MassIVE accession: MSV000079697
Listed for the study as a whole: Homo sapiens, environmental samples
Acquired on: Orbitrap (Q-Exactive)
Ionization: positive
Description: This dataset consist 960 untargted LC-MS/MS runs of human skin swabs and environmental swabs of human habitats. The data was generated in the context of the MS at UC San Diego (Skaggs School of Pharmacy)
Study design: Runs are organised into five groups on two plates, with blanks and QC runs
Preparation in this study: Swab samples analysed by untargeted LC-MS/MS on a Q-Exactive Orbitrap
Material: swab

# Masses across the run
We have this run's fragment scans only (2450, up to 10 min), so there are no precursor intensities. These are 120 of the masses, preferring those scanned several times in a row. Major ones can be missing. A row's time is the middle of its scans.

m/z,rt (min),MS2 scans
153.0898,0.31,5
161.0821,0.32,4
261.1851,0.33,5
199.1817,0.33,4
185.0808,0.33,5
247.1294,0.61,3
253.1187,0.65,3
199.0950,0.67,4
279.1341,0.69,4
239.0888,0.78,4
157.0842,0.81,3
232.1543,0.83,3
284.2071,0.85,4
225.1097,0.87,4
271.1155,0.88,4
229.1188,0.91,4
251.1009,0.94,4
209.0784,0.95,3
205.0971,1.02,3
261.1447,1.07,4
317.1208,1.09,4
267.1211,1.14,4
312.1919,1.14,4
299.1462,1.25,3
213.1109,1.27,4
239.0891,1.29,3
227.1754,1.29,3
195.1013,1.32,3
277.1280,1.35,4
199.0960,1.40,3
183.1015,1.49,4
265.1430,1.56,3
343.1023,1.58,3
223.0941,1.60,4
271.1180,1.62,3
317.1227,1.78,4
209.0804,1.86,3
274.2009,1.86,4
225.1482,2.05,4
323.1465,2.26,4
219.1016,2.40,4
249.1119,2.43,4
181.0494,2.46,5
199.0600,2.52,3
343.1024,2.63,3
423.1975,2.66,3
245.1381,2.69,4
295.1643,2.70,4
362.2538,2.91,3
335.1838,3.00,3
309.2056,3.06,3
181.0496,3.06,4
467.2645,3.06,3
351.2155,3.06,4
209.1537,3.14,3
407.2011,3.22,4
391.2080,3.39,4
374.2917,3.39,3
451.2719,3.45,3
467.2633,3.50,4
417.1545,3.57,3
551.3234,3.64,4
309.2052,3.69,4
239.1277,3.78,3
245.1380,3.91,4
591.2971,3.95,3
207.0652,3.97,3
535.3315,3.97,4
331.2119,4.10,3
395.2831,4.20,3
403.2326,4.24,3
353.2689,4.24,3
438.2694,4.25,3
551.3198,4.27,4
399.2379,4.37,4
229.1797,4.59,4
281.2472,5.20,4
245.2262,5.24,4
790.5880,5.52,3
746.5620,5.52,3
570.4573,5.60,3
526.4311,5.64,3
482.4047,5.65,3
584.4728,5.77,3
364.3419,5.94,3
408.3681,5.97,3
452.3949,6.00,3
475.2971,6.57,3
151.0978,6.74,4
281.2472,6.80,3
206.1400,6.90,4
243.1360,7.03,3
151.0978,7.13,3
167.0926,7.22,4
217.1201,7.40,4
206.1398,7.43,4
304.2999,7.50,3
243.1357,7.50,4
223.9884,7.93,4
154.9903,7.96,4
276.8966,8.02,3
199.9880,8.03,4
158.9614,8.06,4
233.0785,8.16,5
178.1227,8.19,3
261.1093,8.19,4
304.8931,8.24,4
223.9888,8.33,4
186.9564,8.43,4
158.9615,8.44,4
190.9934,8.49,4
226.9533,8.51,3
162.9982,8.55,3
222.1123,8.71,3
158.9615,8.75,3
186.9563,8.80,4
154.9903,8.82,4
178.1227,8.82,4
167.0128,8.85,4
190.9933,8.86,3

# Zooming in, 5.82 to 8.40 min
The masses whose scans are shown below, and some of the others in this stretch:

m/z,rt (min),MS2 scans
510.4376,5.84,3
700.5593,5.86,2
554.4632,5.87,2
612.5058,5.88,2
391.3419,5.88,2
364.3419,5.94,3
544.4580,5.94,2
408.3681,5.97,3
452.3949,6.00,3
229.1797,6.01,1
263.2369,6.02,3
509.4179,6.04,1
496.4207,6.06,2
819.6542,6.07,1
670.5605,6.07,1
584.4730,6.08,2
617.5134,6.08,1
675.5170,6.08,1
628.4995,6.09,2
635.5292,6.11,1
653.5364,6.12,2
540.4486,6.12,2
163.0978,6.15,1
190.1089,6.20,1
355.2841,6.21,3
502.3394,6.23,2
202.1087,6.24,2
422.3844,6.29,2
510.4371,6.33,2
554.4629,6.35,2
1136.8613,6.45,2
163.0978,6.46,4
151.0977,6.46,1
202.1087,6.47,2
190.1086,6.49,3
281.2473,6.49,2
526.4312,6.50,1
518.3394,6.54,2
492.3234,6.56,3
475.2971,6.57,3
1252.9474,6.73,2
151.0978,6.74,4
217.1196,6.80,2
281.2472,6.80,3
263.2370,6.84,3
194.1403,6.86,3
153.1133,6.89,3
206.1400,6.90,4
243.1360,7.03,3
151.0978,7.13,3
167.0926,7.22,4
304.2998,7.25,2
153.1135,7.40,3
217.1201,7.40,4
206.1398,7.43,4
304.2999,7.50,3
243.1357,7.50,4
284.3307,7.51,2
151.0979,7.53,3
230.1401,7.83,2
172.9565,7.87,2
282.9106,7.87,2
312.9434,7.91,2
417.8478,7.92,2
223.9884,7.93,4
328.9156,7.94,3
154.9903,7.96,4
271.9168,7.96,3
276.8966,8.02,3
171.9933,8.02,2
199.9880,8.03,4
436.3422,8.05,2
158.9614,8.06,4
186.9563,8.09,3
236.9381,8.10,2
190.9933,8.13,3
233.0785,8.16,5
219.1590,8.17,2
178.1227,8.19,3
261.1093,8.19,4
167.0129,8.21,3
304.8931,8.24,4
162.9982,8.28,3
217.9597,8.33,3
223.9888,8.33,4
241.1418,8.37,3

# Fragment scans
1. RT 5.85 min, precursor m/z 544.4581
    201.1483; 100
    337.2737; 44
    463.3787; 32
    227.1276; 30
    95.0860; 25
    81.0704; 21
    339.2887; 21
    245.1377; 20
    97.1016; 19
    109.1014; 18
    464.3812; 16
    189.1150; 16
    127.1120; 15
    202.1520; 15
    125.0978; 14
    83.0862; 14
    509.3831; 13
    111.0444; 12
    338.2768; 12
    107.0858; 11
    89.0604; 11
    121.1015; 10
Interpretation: Ion formula probably C31H62NO6+.
Peak formulas, by exact mass: m/z 81.0704 C6H9+; m/z 83.0862 C6H11+; m/z 95.0860 C7H11+; m/z 97.1016 C7H13+; m/z 107.0858 C8H11+; m/z 109.1014 C8H13+; m/z 111.0444 C6H7O2+; m/z 121.1015 C9H13+; m/z 127.1120 C8H15O+; m/z 189.1150 C12H15NO+•; m/z 201.1483 C11H21O3+; m/z 227.1276 C12H19O4+; m/z 245.1377 C12H21O5+; m/z 339.2887 C21H39O3+; m/z 463.3787 C29H51O4+

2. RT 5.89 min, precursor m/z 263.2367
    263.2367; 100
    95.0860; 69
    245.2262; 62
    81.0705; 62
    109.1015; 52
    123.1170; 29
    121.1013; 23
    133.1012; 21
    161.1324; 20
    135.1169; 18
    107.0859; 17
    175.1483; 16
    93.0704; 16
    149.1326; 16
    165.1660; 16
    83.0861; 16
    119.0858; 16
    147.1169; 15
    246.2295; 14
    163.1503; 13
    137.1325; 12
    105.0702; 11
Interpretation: The ion is C18H31O+. Likely class: Fatty Acyls. May be an in-source fragment.
Peak formulas, by exact mass: m/z 81.0705 C6H9+ (C12H22O lost); m/z 83.0861 C6H11+ (C12H20O lost); m/z 93.0704 C7H9+ (C11H22O lost); m/z 95.0860 C7H11+ (C11H20O lost); m/z 105.0702 C8H9+ (C10H22O lost); m/z 107.0859 C8H11+ (C10H20O lost); m/z 109.1015 C8H13+ (C10H18O lost); m/z 119.0858 C9H11+ (C9H20O lost); m/z 121.1013 C9H13+ (C9H18O lost); m/z 123.1170 C9H15+ (C9H16O lost); m/z 133.1012 C10H13+ (C8H18O lost); m/z 135.1169 C10H15+ (C8H16O lost); m/z 137.1325 C10H17+ (C8H14O lost); m/z 147.1169 C11H15+ (C7H16O lost); m/z 149.1326 C11H17+ (C7H14O lost); m/z 161.1324 C12H17+ (C6H14O lost); m/z 175.1483 C13H19+ (C5H12O lost); m/z 245.2262 C18H29+ (H2O lost); m/z 263.2367 C18H31O+ (precursor)

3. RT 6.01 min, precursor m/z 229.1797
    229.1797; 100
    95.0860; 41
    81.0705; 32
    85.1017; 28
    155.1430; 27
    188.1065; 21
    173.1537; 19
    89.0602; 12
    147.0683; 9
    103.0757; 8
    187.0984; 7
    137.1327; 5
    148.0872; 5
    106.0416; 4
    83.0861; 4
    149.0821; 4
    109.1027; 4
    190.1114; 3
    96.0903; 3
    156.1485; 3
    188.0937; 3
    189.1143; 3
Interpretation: Likely the lipid MG 10:0 (C13H26O4, [M+H-H2O]+).
Peak formulas, by exact mass: m/z 81.0705 C6H9+ (C7H16O3 lost); m/z 83.0861 C6H11+ (C7H14O3 lost); m/z 85.1017 C6H13+ (C7H12O3 lost); m/z 95.0860 C7H11+ (C6H14O3 lost); m/z 103.0757 C5H11O2+ (C8H14O lost); m/z 137.1327 C10H17+ (C3H8O3 lost); m/z 155.1430 C10H19O+ (C3H6O2 lost); m/z 173.1537 C10H21O2+ (C3H4O lost); m/z 229.1797 C13H25O3+ (precursor)

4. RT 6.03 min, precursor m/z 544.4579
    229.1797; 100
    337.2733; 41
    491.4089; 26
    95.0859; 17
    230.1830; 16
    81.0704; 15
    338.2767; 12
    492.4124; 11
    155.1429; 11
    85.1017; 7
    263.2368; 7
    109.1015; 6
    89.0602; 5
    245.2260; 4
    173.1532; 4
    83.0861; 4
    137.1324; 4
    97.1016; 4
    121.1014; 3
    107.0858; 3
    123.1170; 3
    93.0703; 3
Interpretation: Low-mass fragments fit 109.1015 C8H13+, 95.0859 C7H11+, 89.0602 C4H9O2+, 85.1017 C6H13+, 81.0704 C6H9+. Candidate ion formulas, none certain: C31H62NO6+ 0.37. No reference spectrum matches.

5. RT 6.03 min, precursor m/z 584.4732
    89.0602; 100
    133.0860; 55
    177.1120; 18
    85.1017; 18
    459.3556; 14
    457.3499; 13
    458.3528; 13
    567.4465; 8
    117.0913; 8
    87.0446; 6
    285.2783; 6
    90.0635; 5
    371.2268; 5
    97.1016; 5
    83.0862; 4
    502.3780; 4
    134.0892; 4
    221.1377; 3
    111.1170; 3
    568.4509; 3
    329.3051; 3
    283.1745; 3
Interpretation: The ion is C30H66NO9+. Likely class: Organooxygen compounds.
Peak formulas, by exact mass: m/z 83.0862 C6H11+; m/z 85.1017 C6H13+; m/z 87.0446 C4H7O2+; m/z 89.0602 C4H9O2+; m/z 97.1016 C7H13+; m/z 117.0913 C6H13O2+; m/z 133.0860 C6H13O3+; m/z 177.1120 C8H17O4+; m/z 285.2783 C18H37O2+; m/z 371.2268 C16H35O9+; m/z 567.4465 C30H63O9+ (NH3 lost)

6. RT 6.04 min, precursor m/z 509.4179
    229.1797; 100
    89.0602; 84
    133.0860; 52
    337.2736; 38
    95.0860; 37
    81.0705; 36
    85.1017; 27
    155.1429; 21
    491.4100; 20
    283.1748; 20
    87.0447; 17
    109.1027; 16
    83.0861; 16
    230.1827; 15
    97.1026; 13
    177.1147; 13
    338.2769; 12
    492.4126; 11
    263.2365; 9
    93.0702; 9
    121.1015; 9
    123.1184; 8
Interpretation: Precursor loses H2O to 491.4100. Low-mass fragments fit 121.1015 C9H13+, 95.0860 C7H11+, 93.0702 C7H9+, 89.0602 C4H9O2+, 87.0447 C4H7O2+, 85.1017 C6H13+, 83.0861 C6H11+, 81.0705 C6H9+. Often a marker: 89.0602 (polyethylene glycol unit); isomers are possible. No confident formula. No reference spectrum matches.

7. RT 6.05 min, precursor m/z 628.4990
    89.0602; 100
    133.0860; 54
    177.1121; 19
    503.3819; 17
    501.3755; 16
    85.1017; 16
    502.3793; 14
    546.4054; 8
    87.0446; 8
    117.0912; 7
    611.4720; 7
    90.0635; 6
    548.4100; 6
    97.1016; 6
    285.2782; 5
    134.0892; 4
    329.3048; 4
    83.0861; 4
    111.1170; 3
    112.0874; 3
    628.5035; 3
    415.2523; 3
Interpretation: The ion is C32H70NO10+. Likely class: Organooxygen compounds.
Peak formulas, by exact mass: m/z 85.1017 C6H13+; m/z 87.0446 C4H7O2+; m/z 89.0602 C4H9O2+; m/z 97.1016 C7H13+; m/z 117.0912 C6H13O2+; m/z 133.0860 C6H13O3+; m/z 177.1121 C8H17O4+; m/z 285.2782 C18H37O2+; m/z 329.3048 C20H41O3+; m/z 611.4720 C32H67O10+ (NH3 lost); m/z 628.5035 C32H70NO10+ (precursor)

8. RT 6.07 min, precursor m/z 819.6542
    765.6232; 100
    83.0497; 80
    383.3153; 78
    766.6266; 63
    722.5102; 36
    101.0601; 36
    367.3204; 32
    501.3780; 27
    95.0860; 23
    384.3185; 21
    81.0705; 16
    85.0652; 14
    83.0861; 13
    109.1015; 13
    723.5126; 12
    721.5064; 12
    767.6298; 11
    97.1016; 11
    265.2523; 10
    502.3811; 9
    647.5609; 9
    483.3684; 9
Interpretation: Precursor loses 3 H2O to 765.6232. Low-mass fragments fit 109.1015 C8H13+, 101.0601 C5H9O2+, 97.1016 C7H13+, 95.0860 C7H11+, 85.0652 C5H9O+, 83.0861 C6H11+, 83.0497 C5H7O+, 81.0705 C6H9+. No confident formula. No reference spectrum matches.

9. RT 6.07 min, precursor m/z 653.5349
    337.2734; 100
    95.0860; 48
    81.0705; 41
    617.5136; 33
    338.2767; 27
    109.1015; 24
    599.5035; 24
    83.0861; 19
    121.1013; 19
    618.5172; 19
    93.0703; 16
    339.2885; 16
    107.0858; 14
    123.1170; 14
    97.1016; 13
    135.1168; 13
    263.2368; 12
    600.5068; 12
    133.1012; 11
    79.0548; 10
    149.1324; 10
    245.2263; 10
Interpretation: Ion formula probably C39H73O7+.
Peak formulas, by exact mass: m/z 79.0548 C6H7+; m/z 81.0705 C6H9+; m/z 83.0861 C6H11+; m/z 93.0703 C7H9+; m/z 95.0860 C7H11+; m/z 97.1016 C7H13+; m/z 107.0858 C8H11+; m/z 109.1015 C8H13+; m/z 121.1013 C9H13+; m/z 123.1170 C9H15+; m/z 133.1012 C10H13+; m/z 135.1168 C10H15+; m/z 149.1324 C11H17+; m/z 245.2263 C18H29+; m/z 263.2368 C18H31O+; m/z 337.2734 C21H37O3+; m/z 339.2885 C21H39O3+; m/z 599.5035 C39H67O4+ (3 H2O lost); m/z 617.5136 C39H69O5+ (2 H2O lost)

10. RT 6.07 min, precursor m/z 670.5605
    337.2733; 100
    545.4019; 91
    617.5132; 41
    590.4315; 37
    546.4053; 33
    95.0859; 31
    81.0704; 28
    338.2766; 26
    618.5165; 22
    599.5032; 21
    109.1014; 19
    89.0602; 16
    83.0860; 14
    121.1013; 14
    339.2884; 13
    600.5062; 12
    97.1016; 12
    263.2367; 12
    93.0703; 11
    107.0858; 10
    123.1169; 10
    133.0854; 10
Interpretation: Ion formula probably C39H76NO7+.
Peak formulas, by exact mass: m/z 81.0704 C6H9+; m/z 83.0860 C6H11+; m/z 93.0703 C7H9+; m/z 95.0859 C7H11+; m/z 97.1016 C7H13+; m/z 107.0858 C8H11+; m/z 109.1014 C8H13+; m/z 121.1013 C9H13+; m/z 123.1169 C9H15+; m/z 263.2367 C18H31O+; m/z 337.2733 C21H37O3+; m/z 339.2884 C21H39O3+; m/z 599.5032 C39H67O4+; m/z 617.5132 C39H69O5+ (2 H2O + NH3 lost)

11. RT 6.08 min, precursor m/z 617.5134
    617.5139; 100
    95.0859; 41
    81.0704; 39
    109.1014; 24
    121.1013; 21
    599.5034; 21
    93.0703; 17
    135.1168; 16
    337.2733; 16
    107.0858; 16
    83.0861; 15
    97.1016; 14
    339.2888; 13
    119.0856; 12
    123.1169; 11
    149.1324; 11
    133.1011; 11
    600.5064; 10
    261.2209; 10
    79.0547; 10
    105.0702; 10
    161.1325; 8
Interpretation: Ion formula probably C39H69O5+.
Peak formulas, by exact mass: m/z 79.0547 C6H7+; m/z 81.0704 C6H9+; m/z 83.0861 C6H11+; m/z 93.0703 C7H9+; m/z 95.0859 C7H11+; m/z 97.1016 C7H13+; m/z 105.0702 C8H9+; m/z 107.0858 C8H11+; m/z 109.1014 C8H13+; m/z 119.0856 C9H11+; m/z 121.1013 C9H13+; m/z 123.1169 C9H15+; m/z 133.1011 C10H13+; m/z 135.1168 C10H15+; m/z 149.1324 C11H17+; m/z 161.1325 C12H17+; m/z 261.2209 C18H29O+; m/z 337.2733 C21H37O3+; m/z 339.2888 C21H39O3+; m/z 599.5034 C39H67O4+ (H2O lost); m/z 617.5139 C39H69O5+ (precursor)

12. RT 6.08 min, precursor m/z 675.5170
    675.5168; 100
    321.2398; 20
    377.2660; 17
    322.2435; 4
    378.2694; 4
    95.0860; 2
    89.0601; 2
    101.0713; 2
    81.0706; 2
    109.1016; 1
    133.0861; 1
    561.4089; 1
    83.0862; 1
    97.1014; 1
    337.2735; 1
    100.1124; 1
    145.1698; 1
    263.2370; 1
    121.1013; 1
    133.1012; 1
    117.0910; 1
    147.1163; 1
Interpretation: Ion formula probably C39H72NaO7+.
Peak formulas, by exact mass: m/z 81.0706 C6H9+; m/z 83.0862 C6H11+; m/z 95.0860 C7H11+; m/z 97.1014 C7H13+; m/z 109.1016 C8H13+; m/z 321.2398 C18H34NaO3+; m/z 337.2735 C21H37O3+; m/z 377.2660 C21H38NaO4+; m/z 675.5168 C39H72NaO7+ (precursor)

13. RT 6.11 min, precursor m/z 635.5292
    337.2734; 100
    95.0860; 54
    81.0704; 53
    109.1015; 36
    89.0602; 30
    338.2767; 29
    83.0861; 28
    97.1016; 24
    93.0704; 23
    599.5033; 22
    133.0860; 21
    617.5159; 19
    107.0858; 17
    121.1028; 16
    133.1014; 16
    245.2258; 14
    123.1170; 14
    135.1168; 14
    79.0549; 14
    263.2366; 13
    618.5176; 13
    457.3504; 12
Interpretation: Low-mass fragments fit 135.1168 C10H15+, 133.1014 C10H13+, 133.0860 C6H13O3+, 123.1170 C9H15+, 109.1015 C8H13+, 107.0858 C8H11+, 97.1016 C7H13+, 95.0860 C7H11+, 93.0704 C7H9+, 89.0602 C4H9O2+, 83.0861 C6H11+, 81.0704 C6H9+, 79.0549 C6H7+. Often a marker: 133.0860 (polyethylene glycol unit), 89.0602 (polyethylene glycol unit); isomers are possible. No confident formula. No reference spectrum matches.

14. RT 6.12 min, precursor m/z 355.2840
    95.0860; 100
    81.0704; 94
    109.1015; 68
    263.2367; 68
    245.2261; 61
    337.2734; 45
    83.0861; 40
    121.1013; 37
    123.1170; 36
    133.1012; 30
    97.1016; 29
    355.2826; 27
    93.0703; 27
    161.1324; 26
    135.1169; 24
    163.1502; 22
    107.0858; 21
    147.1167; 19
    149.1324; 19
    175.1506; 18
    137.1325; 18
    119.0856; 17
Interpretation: Ion C21H39O4+, likely [M+H]+ of C21H38O4; structure open.
Peak formulas, by exact mass: m/z 81.0704 C6H9+; m/z 83.0861 C6H11+; m/z 93.0703 C7H9+; m/z 95.0860 C7H11+; m/z 97.1016 C7H13+; m/z 107.0858 C8H11+; m/z 109.1015 C8H13+; m/z 119.0856 C9H11+; m/z 121.1013 C9H13+; m/z 123.1170 C9H15+; m/z 133.1012 C10H13+; m/z 135.1169 C10H15+; m/z 137.1325 C10H17+; m/z 147.1167 C11H15+; m/z 149.1324 C11H17+; m/z 161.1324 C12H17+; m/z 245.2261 C18H29+; m/z 263.2367 C18H31O+ (C3H8O3 lost); m/z 337.2734 C21H37O3+ (H2O lost); m/z 355.2826 C21H39O4+ (precursor)

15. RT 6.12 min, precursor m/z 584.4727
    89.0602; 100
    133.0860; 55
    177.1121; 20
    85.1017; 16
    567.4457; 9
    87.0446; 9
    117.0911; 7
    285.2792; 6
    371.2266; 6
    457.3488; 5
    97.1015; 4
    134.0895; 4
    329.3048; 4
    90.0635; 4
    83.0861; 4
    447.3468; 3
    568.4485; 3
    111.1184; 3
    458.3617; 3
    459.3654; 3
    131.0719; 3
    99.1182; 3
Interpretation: The ion is C30H66NO9+. Likely class: Organooxygen compounds.
Peak formulas, by exact mass: m/z 85.1017 C6H13+; m/z 87.0446 C4H7O2+; m/z 89.0602 C4H9O2+; m/z 97.1015 C7H13+; m/z 117.0911 C6H13O2+; m/z 133.0860 C6H13O3+; m/z 177.1121 C8H17O4+; m/z 285.2792 C18H37O2+; m/z 371.2266 C16H35O9+; m/z 567.4457 C30H63O9+ (NH3 lost)

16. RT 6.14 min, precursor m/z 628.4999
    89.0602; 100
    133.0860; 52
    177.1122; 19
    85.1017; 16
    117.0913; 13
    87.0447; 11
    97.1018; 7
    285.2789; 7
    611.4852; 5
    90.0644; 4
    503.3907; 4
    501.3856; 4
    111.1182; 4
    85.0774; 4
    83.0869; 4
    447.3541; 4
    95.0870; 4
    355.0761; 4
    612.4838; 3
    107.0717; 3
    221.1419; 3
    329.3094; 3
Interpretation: The ion is C32H70NO10+. Likely class: Organooxygen compounds.
Peak formulas, by exact mass: m/z 85.1017 C6H13+; m/z 87.0447 C4H7O2+; m/z 89.0602 C4H9O2+; m/z 97.1018 C7H13+; m/z 117.0913 C6H13O2+; m/z 133.0860 C6H13O3+; m/z 177.1122 C8H17O4+; m/z 285.2789 C18H37O2+

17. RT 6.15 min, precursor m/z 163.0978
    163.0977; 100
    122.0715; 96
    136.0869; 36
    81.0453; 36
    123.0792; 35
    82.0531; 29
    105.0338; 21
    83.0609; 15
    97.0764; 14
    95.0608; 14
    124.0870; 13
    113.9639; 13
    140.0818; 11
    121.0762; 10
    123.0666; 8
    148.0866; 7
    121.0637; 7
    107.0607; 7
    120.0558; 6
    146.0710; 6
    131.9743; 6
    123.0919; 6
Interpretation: The ion is C8H11N4+.
Peak formulas, by exact mass: m/z 81.0453 C4H5N2+ (C4H6N2 lost); m/z 83.0609 C4H7N2+ (C4H4N2 lost); m/z 95.0608 C5H7N2+ (C3H4N2 lost); m/z 97.0764 C5H9N2+ (C3H2N2 lost); m/z 107.0607 C6H7N2+ (C2H4N2 lost); m/z 120.0558 C6H6N3+ (C2H5N lost); m/z 121.0762 C7H9N2+ (CH2N2 lost); m/z 122.0715 C6H8N3+ (C2H3N lost); m/z 124.0870 C6H10N3+ (C2HN lost); m/z 136.0869 C7H10N3+ (HCN lost); m/z 146.0710 C8H8N3+ (NH3 lost); m/z 163.0977 C8H11N4+ (precursor)

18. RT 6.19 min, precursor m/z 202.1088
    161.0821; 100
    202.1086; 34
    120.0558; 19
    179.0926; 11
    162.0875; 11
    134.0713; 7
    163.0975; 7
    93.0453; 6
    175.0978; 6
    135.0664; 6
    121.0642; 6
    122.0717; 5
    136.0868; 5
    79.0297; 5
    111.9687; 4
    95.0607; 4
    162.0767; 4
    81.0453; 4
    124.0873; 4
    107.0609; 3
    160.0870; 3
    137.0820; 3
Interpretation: The ion is C10H12N5+.
Peak formulas, by exact mass: m/z 79.0297 C4H3N2+ (C6H9N3 lost); m/z 93.0453 C5H5N2+ (C5H7N3 lost); m/z 95.0607 C5H7N2+ (C5H5N3 lost); m/z 120.0558 C6H6N3+ (C4H6N2 lost); m/z 122.0717 C6H8N3+ (C4H4N2 lost); m/z 134.0713 C7H8N3+ (C3H4N2 lost); m/z 135.0664 C6H7N4+ (C4H5N lost); m/z 136.0868 C7H10N3+ (C3H2N2 lost); m/z 161.0821 C8H9N4+ (C2H3N lost); m/z 162.0767 C7H8N5+ (C3H4 lost); m/z 163.0975 C8H11N4+ (C2HN lost); m/z 175.0978 C9H11N4+ (HCN lost); m/z 202.1086 C10H12N5+ (precursor)

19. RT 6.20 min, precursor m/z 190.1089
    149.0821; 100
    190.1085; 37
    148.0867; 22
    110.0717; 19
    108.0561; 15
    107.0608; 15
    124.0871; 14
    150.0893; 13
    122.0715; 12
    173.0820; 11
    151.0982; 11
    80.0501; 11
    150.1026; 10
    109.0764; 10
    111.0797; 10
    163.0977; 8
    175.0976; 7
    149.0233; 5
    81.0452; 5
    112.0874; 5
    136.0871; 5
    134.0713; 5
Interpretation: The ion is C9H12N5+.
Peak formulas, by exact mass: m/z 80.0501 C5H6N+ (C4H6N4 lost); m/z 81.0452 C4H5N2+ (C5H7N3 lost); m/z 107.0608 C6H7N2+ (C3H5N3 lost); m/z 108.0561 C5H6N3+ (C4H6N2 lost); m/z 109.0764 C6H9N2+ (C3H3N3 lost); m/z 110.0717 C5H8N3+ (C4H4N2 lost); m/z 112.0874 C5H10N3+ (C4H2N2 lost); m/z 122.0715 C6H8N3+ (C3H4N2 lost); m/z 124.0871 C6H10N3+ (C3H2N2 lost); m/z 134.0713 C7H8N3+ (C2H4N2 lost); m/z 136.0871 C7H10N3+ (C2H2N2 lost); m/z 148.0867 C8H10N3+ (CH2N2 lost); m/z 149.0821 C7H9N4+ (C2H3N lost); m/z 150.0893 C7H10N4+•; m/z 150.1026 C8H12N3+ (CN2 lost); m/z 151.0982 C7H11N4+ (C2HN lost); m/z 163.0977 C8H11N4+ (HCN lost); m/z 173.0820 C9H9N4+ (NH3 lost); m/z 190.1085 C9H12N5+ (precursor)

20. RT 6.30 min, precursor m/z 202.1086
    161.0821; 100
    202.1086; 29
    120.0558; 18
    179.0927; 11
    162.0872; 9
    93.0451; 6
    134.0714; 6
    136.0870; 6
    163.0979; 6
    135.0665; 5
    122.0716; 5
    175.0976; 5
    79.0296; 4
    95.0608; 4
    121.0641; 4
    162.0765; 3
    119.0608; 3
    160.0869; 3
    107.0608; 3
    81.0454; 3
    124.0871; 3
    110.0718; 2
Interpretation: The ion is C10H12N5+.
Peak formulas, by exact mass: m/z 79.0296 C4H3N2+ (C6H9N3 lost); m/z 93.0451 C5H5N2+ (C5H7N3 lost); m/z 95.0608 C5H7N2+ (C5H5N3 lost); m/z 120.0558 C6H6N3+ (C4H6N2 lost); m/z 122.0716 C6H8N3+ (C4H4N2 lost); m/z 134.0714 C7H8N3+ (C3H4N2 lost); m/z 135.0665 C6H7N4+ (C4H5N lost); m/z 136.0870 C7H10N3+ (C3H2N2 lost); m/z 161.0821 C8H9N4+ (C2H3N lost); m/z 163.0979 C8H11N4+ (C2HN lost); m/z 175.0976 C9H11N4+ (HCN lost); m/z 202.1086 C10H12N5+ (precursor)

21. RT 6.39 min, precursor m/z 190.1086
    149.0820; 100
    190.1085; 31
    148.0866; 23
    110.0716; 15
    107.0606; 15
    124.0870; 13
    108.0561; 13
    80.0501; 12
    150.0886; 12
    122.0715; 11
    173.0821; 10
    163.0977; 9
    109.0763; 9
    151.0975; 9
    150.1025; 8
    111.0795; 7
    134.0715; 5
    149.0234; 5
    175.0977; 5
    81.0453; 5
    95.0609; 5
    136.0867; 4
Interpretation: The ion is C9H12N5+.
Peak formulas, by exact mass: m/z 80.0501 C5H6N+ (C4H6N4 lost); m/z 81.0453 C4H5N2+ (C5H7N3 lost); m/z 95.0609 C5H7N2+ (C4H5N3 lost); m/z 107.0606 C6H7N2+ (C3H5N3 lost); m/z 108.0561 C5H6N3+ (C4H6N2 lost); m/z 109.0763 C6H9N2+ (C3H3N3 lost); m/z 110.0716 C5H8N3+ (C4H4N2 lost); m/z 122.0715 C6H8N3+ (C3H4N2 lost); m/z 124.0870 C6H10N3+ (C3H2N2 lost); m/z 134.0715 C7H8N3+ (C2H4N2 lost); m/z 136.0867 C7H10N3+ (C2H2N2 lost); m/z 148.0866 C8H10N3+ (CH2N2 lost); m/z 149.0820 C7H9N4+ (C2H3N lost); m/z 150.1025 C8H12N3+ (CN2 lost); m/z 151.0975 C7H11N4+ (C2HN lost); m/z 163.0977 C8H11N4+ (HCN lost); m/z 173.0821 C9H9N4+ (NH3 lost); m/z 190.1085 C9H12N5+ (precursor)

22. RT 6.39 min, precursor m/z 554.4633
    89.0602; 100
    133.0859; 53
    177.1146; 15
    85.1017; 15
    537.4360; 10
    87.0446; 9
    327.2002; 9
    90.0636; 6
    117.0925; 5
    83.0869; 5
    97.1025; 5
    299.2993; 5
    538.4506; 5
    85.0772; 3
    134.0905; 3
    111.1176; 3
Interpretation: Ion C29H64NO8+, likely [M+NH4]+ of C29H60O8; structure open. Likely class: Organooxygen compounds.
Ranked candidates for C29H60O8 [M+NH4]+: CCCCCCCCCCCCCCCOCCOCCOCCOCCOCCOCCOCCO 48%; not listed 52%
Peak formulas, by exact mass: m/z 85.1017 C6H13+; m/z 87.0446 C4H7O2+; m/z 327.2002 C14H31O8+; m/z 537.4360 C29H61O8+ (NH3 lost)

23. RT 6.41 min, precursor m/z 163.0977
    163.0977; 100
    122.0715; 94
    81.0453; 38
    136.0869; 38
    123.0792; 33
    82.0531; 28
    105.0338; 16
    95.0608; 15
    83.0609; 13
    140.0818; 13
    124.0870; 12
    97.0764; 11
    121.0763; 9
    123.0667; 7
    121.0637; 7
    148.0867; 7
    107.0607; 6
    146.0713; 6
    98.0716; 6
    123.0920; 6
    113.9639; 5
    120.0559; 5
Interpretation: The ion is C8H11N4+.
Peak formulas, by exact mass: m/z 81.0453 C4H5N2+ (C4H6N2 lost); m/z 83.0609 C4H7N2+ (C4H4N2 lost); m/z 95.0608 C5H7N2+ (C3H4N2 lost); m/z 97.0764 C5H9N2+ (C3H2N2 lost); m/z 98.0716 C4H8N3+ (C4H3N lost); m/z 107.0607 C6H7N2+ (C2H4N2 lost); m/z 120.0559 C6H6N3+ (C2H5N lost); m/z 121.0763 C7H9N2+ (CH2N2 lost); m/z 122.0715 C6H8N3+ (C2H3N lost); m/z 124.0870 C6H10N3+ (C2HN lost); m/z 136.0869 C7H10N3+ (HCN lost); m/z 146.0713 C8H8N3+ (NH3 lost); m/z 163.0977 C8H11N4+ (precursor)

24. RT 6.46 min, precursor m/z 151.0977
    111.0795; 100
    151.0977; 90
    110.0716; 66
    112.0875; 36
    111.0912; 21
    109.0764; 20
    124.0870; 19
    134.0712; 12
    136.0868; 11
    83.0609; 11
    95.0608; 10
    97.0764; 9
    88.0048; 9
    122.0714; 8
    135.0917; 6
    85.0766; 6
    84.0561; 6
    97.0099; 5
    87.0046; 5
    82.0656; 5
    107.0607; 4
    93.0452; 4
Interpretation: The ion is C7H11N4+.
Peak formulas, by exact mass: m/z 82.0656 C5H8N+ (C2H3N3 lost); m/z 83.0609 C4H7N2+ (C3H4N2 lost); m/z 84.0561 C3H6N3+ (C4H5N lost); m/z 85.0766 C4H9N2+ (C3H2N2 lost); m/z 93.0452 C5H5N2+ (C2H6N2 lost); m/z 95.0608 C5H7N2+ (C2H4N2 lost); m/z 97.0764 C5H9N2+ (C2H2N2 lost); m/z 107.0607 C6H7N2+ (CH4N2 lost); m/z 109.0764 C6H9N2+ (CH2N2 lost); m/z 110.0716 C5H8N3+ (C2H3N lost); m/z 111.0912 C6H11N2+ (CN2 lost); m/z 112.0875 C5H10N3+ (C2HN lost); m/z 122.0714 C6H8N3+ (CH3N lost); m/z 124.0870 C6H10N3+ (HCN lost); m/z 134.0712 C7H8N3+ (NH3 lost); m/z 151.0977 C7H11N4+ (precursor)

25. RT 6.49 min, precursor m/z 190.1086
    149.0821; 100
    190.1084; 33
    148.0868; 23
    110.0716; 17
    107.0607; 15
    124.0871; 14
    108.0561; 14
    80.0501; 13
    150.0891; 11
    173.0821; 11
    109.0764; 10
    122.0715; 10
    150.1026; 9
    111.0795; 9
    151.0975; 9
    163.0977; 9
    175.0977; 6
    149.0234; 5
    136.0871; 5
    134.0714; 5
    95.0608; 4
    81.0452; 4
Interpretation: The ion is C9H12N5+.
Peak formulas, by exact mass: m/z 80.0501 C5H6N+ (C4H6N4 lost); m/z 81.0452 C4H5N2+ (C5H7N3 lost); m/z 95.0608 C5H7N2+ (C4H5N3 lost); m/z 107.0607 C6H7N2+ (C3H5N3 lost); m/z 108.0561 C5H6N3+ (C4H6N2 lost); m/z 109.0764 C6H9N2+ (C3H3N3 lost); m/z 110.0716 C5H8N3+ (C4H4N2 lost); m/z 122.0715 C6H8N3+ (C3H4N2 lost); m/z 124.0871 C6H10N3+ (C3H2N2 lost); m/z 134.0714 C7H8N3+ (C2H4N2 lost); m/z 136.0871 C7H10N3+ (C2H2N2 lost); m/z 148.0868 C8H10N3+ (CH2N2 lost); m/z 149.0821 C7H9N4+ (C2H3N lost); m/z 150.1026 C8H12N3+ (CN2 lost); m/z 151.0975 C7H11N4+ (C2HN lost); m/z 163.0977 C8H11N4+ (HCN lost); m/z 173.0821 C9H9N4+ (NH3 lost); m/z 190.1084 C9H12N5+ (precursor)

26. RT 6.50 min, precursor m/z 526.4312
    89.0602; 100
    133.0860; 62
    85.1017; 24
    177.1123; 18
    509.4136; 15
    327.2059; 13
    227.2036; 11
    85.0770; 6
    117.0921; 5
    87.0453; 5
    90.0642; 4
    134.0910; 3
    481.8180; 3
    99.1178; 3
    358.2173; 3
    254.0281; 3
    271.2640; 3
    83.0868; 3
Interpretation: Ion C27H60NO8+, likely [M+NH4]+ of C27H56O8; structure open. Likely class: Organooxygen compounds.
Peak formulas, by exact mass: m/z 85.1017 C6H13+; m/z 117.0921 C6H13O2+

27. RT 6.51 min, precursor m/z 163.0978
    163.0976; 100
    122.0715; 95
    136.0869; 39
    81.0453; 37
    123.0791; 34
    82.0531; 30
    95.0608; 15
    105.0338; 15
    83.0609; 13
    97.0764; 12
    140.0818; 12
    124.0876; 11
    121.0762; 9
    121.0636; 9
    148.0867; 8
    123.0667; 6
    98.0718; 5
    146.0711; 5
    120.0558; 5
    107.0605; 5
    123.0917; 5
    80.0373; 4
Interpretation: The ion is C8H11N4+.
Peak formulas, by exact mass: m/z 81.0453 C4H5N2+ (C4H6N2 lost); m/z 83.0609 C4H7N2+ (C4H4N2 lost); m/z 95.0608 C5H7N2+ (C3H4N2 lost); m/z 97.0764 C5H9N2+ (C3H2N2 lost); m/z 98.0718 C4H8N3+ (C4H3N lost); m/z 107.0605 C6H7N2+ (C2H4N2 lost); m/z 120.0558 C6H6N3+ (C2H5N lost); m/z 121.0762 C7H9N2+ (CH2N2 lost); m/z 122.0715 C6H8N3+ (C2H3N lost); m/z 124.0876 C6H10N3+ (C2HN lost); m/z 136.0869 C7H10N3+ (HCN lost); m/z 146.0711 C8H8N3+ (NH3 lost); m/z 163.0976 C8H11N4+ (precursor)

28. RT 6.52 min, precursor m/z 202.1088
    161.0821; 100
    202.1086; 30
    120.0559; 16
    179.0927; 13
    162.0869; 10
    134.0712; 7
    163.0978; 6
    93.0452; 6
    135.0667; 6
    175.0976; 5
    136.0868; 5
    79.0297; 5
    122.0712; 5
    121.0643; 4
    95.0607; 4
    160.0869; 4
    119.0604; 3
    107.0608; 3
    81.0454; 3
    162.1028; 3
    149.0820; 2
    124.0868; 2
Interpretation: The ion is C10H12N5+.
Peak formulas, by exact mass: m/z 79.0297 C4H3N2+ (C6H9N3 lost); m/z 93.0452 C5H5N2+ (C5H7N3 lost); m/z 120.0559 C6H6N3+ (C4H6N2 lost); m/z 122.0712 C6H8N3+ (C4H4N2 lost); m/z 134.0712 C7H8N3+ (C3H4N2 lost); m/z 135.0667 C6H7N4+ (C4H5N lost); m/z 136.0868 C7H10N3+ (C3H2N2 lost); m/z 161.0821 C8H9N4+ (C2H3N lost); m/z 163.0978 C8H11N4+ (C2HN lost); m/z 175.0976 C9H11N4+ (HCN lost); m/z 202.1086 C10H12N5+ (precursor)

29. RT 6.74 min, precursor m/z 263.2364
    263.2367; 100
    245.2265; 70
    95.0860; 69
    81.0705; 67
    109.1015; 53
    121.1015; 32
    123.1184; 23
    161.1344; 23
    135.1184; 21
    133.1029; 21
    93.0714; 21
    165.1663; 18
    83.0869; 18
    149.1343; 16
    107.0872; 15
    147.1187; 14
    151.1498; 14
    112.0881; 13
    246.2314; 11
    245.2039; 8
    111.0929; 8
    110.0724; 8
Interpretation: The ion is C18H31O+. Likely class: Fatty Acyls. A better scan would help confirm this.
Peak formulas, by exact mass: m/z 81.0705 C6H9+ (C12H22O lost); m/z 95.0860 C7H11+ (C11H20O lost); m/z 109.1015 C8H13+ (C10H18O lost); m/z 121.1015 C9H13+ (C9H18O lost); m/z 245.2265 C18H29+ (H2O lost); m/z 263.2367 C18H31O+ (precursor)

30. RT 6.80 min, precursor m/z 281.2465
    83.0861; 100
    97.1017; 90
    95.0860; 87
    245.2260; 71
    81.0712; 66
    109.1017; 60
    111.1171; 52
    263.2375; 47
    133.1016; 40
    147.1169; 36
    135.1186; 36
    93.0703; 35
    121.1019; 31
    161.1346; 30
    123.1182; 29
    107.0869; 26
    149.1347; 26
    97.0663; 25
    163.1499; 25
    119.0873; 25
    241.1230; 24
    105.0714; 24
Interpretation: The ion is C18H33O2+. Likely class: Fatty Acyls.
Peak formulas, by exact mass: m/z 83.0861 C6H11+ (C12H22O2 lost); m/z 93.0703 C7H9+ (C11H24O2 lost); m/z 95.0860 C7H11+ (C11H22O2 lost); m/z 97.1017 C7H13+ (C11H20O2 lost); m/z 109.1017 C8H13+ (C10H20O2 lost); m/z 111.1171 C8H15+ (C10H18O2 lost); m/z 121.1019 C9H13+ (C9H20O2 lost); m/z 133.1016 C10H13+; m/z 147.1169 C11H15+; m/z 245.2260 C18H29+ (2 H2O lost); m/z 263.2375 C18H31O+ (H2O lost)

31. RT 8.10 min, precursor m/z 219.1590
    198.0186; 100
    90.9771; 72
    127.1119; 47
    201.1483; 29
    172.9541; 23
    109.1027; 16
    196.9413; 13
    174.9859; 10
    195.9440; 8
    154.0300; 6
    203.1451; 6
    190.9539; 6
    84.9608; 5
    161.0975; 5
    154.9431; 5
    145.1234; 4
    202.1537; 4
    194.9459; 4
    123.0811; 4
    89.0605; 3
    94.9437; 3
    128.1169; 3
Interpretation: The ion is C11H23O4+. Much of the strong signal is not assigned to this ion.

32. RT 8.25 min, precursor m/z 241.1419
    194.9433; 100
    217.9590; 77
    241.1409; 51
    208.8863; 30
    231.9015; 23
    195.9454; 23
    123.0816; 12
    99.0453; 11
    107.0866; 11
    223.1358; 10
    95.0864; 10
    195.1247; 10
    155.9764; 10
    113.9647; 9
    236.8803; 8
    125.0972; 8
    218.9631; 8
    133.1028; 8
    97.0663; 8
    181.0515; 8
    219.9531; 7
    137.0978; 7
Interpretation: The ion is C11H22NaO4+. This ion alone may not settle the call. Much of the strong signal is not assigned to this ion.

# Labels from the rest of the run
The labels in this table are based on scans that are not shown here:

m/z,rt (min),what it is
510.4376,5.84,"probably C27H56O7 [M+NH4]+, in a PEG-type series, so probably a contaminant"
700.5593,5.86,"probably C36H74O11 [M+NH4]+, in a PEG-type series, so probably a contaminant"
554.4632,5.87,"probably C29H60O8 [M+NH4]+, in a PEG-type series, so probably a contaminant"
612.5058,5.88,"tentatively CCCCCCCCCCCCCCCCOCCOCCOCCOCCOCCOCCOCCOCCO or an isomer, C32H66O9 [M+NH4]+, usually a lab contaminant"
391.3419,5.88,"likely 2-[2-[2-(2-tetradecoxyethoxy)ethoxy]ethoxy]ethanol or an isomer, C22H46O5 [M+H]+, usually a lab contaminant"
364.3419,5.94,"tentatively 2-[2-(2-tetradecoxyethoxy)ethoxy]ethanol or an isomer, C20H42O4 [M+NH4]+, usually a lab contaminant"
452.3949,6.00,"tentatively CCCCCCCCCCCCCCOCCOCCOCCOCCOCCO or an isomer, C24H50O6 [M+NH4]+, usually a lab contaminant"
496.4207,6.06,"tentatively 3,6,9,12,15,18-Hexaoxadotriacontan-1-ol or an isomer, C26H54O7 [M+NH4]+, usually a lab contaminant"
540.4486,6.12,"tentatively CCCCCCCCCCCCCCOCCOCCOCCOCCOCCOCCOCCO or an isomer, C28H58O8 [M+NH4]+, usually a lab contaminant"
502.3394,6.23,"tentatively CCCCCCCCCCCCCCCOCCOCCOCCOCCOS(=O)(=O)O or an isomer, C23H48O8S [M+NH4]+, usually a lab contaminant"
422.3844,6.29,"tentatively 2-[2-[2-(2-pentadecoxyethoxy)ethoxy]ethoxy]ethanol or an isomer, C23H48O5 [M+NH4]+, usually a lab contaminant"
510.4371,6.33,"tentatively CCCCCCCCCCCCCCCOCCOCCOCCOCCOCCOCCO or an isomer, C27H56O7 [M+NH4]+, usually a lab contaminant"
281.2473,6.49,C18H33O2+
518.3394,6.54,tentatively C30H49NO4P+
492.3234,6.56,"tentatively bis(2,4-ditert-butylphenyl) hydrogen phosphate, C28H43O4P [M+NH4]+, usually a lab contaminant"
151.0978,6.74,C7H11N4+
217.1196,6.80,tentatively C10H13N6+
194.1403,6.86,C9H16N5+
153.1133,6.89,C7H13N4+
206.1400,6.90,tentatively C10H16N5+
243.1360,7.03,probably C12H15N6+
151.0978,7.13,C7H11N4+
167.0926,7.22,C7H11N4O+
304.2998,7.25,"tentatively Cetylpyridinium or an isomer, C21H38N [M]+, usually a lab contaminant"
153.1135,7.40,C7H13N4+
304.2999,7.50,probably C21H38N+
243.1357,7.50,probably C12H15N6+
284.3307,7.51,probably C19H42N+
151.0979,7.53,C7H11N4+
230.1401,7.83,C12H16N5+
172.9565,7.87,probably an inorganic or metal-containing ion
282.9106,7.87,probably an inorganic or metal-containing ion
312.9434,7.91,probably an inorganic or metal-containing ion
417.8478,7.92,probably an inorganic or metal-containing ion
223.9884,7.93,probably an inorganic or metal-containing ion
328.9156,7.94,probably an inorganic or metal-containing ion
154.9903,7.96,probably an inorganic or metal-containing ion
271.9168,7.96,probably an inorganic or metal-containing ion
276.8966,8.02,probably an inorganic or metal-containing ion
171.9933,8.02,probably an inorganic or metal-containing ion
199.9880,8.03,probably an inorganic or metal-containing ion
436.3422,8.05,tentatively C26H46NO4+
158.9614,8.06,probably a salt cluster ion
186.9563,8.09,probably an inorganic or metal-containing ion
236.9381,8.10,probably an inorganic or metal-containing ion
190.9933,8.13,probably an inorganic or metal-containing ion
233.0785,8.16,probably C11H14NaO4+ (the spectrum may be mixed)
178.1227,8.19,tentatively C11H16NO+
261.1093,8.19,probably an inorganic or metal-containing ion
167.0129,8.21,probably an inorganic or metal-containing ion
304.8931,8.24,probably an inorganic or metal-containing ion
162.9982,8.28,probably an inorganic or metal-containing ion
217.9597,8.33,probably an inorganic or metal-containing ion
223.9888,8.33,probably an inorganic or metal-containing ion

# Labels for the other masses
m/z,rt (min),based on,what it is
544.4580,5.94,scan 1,tentatively C31H62NO6+
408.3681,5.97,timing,"probably [M+NH4]+ of the molecule that gives 391.3419 (C22H46O5), usually a lab contaminant"
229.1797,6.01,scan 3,"likely MG 10:0, C13H26O4 [M+H-H2O]+"
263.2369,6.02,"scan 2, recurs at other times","C18H31O+ (perhaps background, or a peak's tail)"
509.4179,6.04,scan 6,no label
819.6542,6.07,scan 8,no label
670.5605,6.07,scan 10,tentatively C39H76NO7+
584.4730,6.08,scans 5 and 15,"C30H66NO9+, in a PEG-type series, so probably a contaminant"
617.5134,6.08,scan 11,tentatively C39H69O5+
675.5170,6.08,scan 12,tentatively C39H72NaO7+
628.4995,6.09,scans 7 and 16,"C32H70NO10+, in a PEG-type series, so probably a contaminant"
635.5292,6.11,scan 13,no label
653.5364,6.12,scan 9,tentatively C39H73O7+
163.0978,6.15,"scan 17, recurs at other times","C8H11N4+ (perhaps background, or a peak's tail)"
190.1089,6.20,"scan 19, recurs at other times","C9H12N5+ (perhaps background, or a peak's tail)"
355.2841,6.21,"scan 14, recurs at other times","probably C21H38O4 [M+H]+ (perhaps background, or a peak's tail)"
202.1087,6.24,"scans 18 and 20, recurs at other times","C10H12N5+ (perhaps background, or a peak's tail)"
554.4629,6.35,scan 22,"probably C29H60O8 [M+NH4]+, in a PEG-type series, so probably a contaminant"
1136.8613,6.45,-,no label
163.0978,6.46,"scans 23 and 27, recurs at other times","C8H11N4+ (perhaps background, or a peak's tail)"
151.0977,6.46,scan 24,C7H11N4+
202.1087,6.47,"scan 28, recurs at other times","C10H12N5+ (perhaps background, or a peak's tail)"
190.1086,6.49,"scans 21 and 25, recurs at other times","C9H12N5+ (perhaps background, or a peak's tail)"
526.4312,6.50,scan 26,probably C27H56O8 [M+NH4]+
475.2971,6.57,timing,"probably [M+H]+ of the molecule that gives 492.3234 (C28H43O4P), usually a lab contaminant"
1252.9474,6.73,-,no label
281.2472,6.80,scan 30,C18H33O2+
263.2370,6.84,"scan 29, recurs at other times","probably C18H31O+ (perhaps background, or a peak's tail)"
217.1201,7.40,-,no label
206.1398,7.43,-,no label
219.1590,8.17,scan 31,probably C11H23O4+ (the spectrum may be mixed)
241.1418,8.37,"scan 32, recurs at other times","probably C11H22NaO4+ (the spectrum may be mixed) (perhaps background, or a peak's tail)"

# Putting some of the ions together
- At 5.88 min, 2 masses probably come from one molecule, likely 2-[2-[2-(2-tetradecoxyethoxy)ethoxy]ethoxy]ethanol or an isomer (C22H46O5), usually a lab contaminant: 391.3419 [M+H]+ and 408.3681 [M+NH4]+.
- At 6.56 min, 2 masses probably come from one molecule, tentatively bis(2,4-ditert-butylphenyl) hydrogen phosphate (C28H43O4P), usually a lab contaminant: 492.3234 [M+NH4]+ and 475.2971 [M+H]+.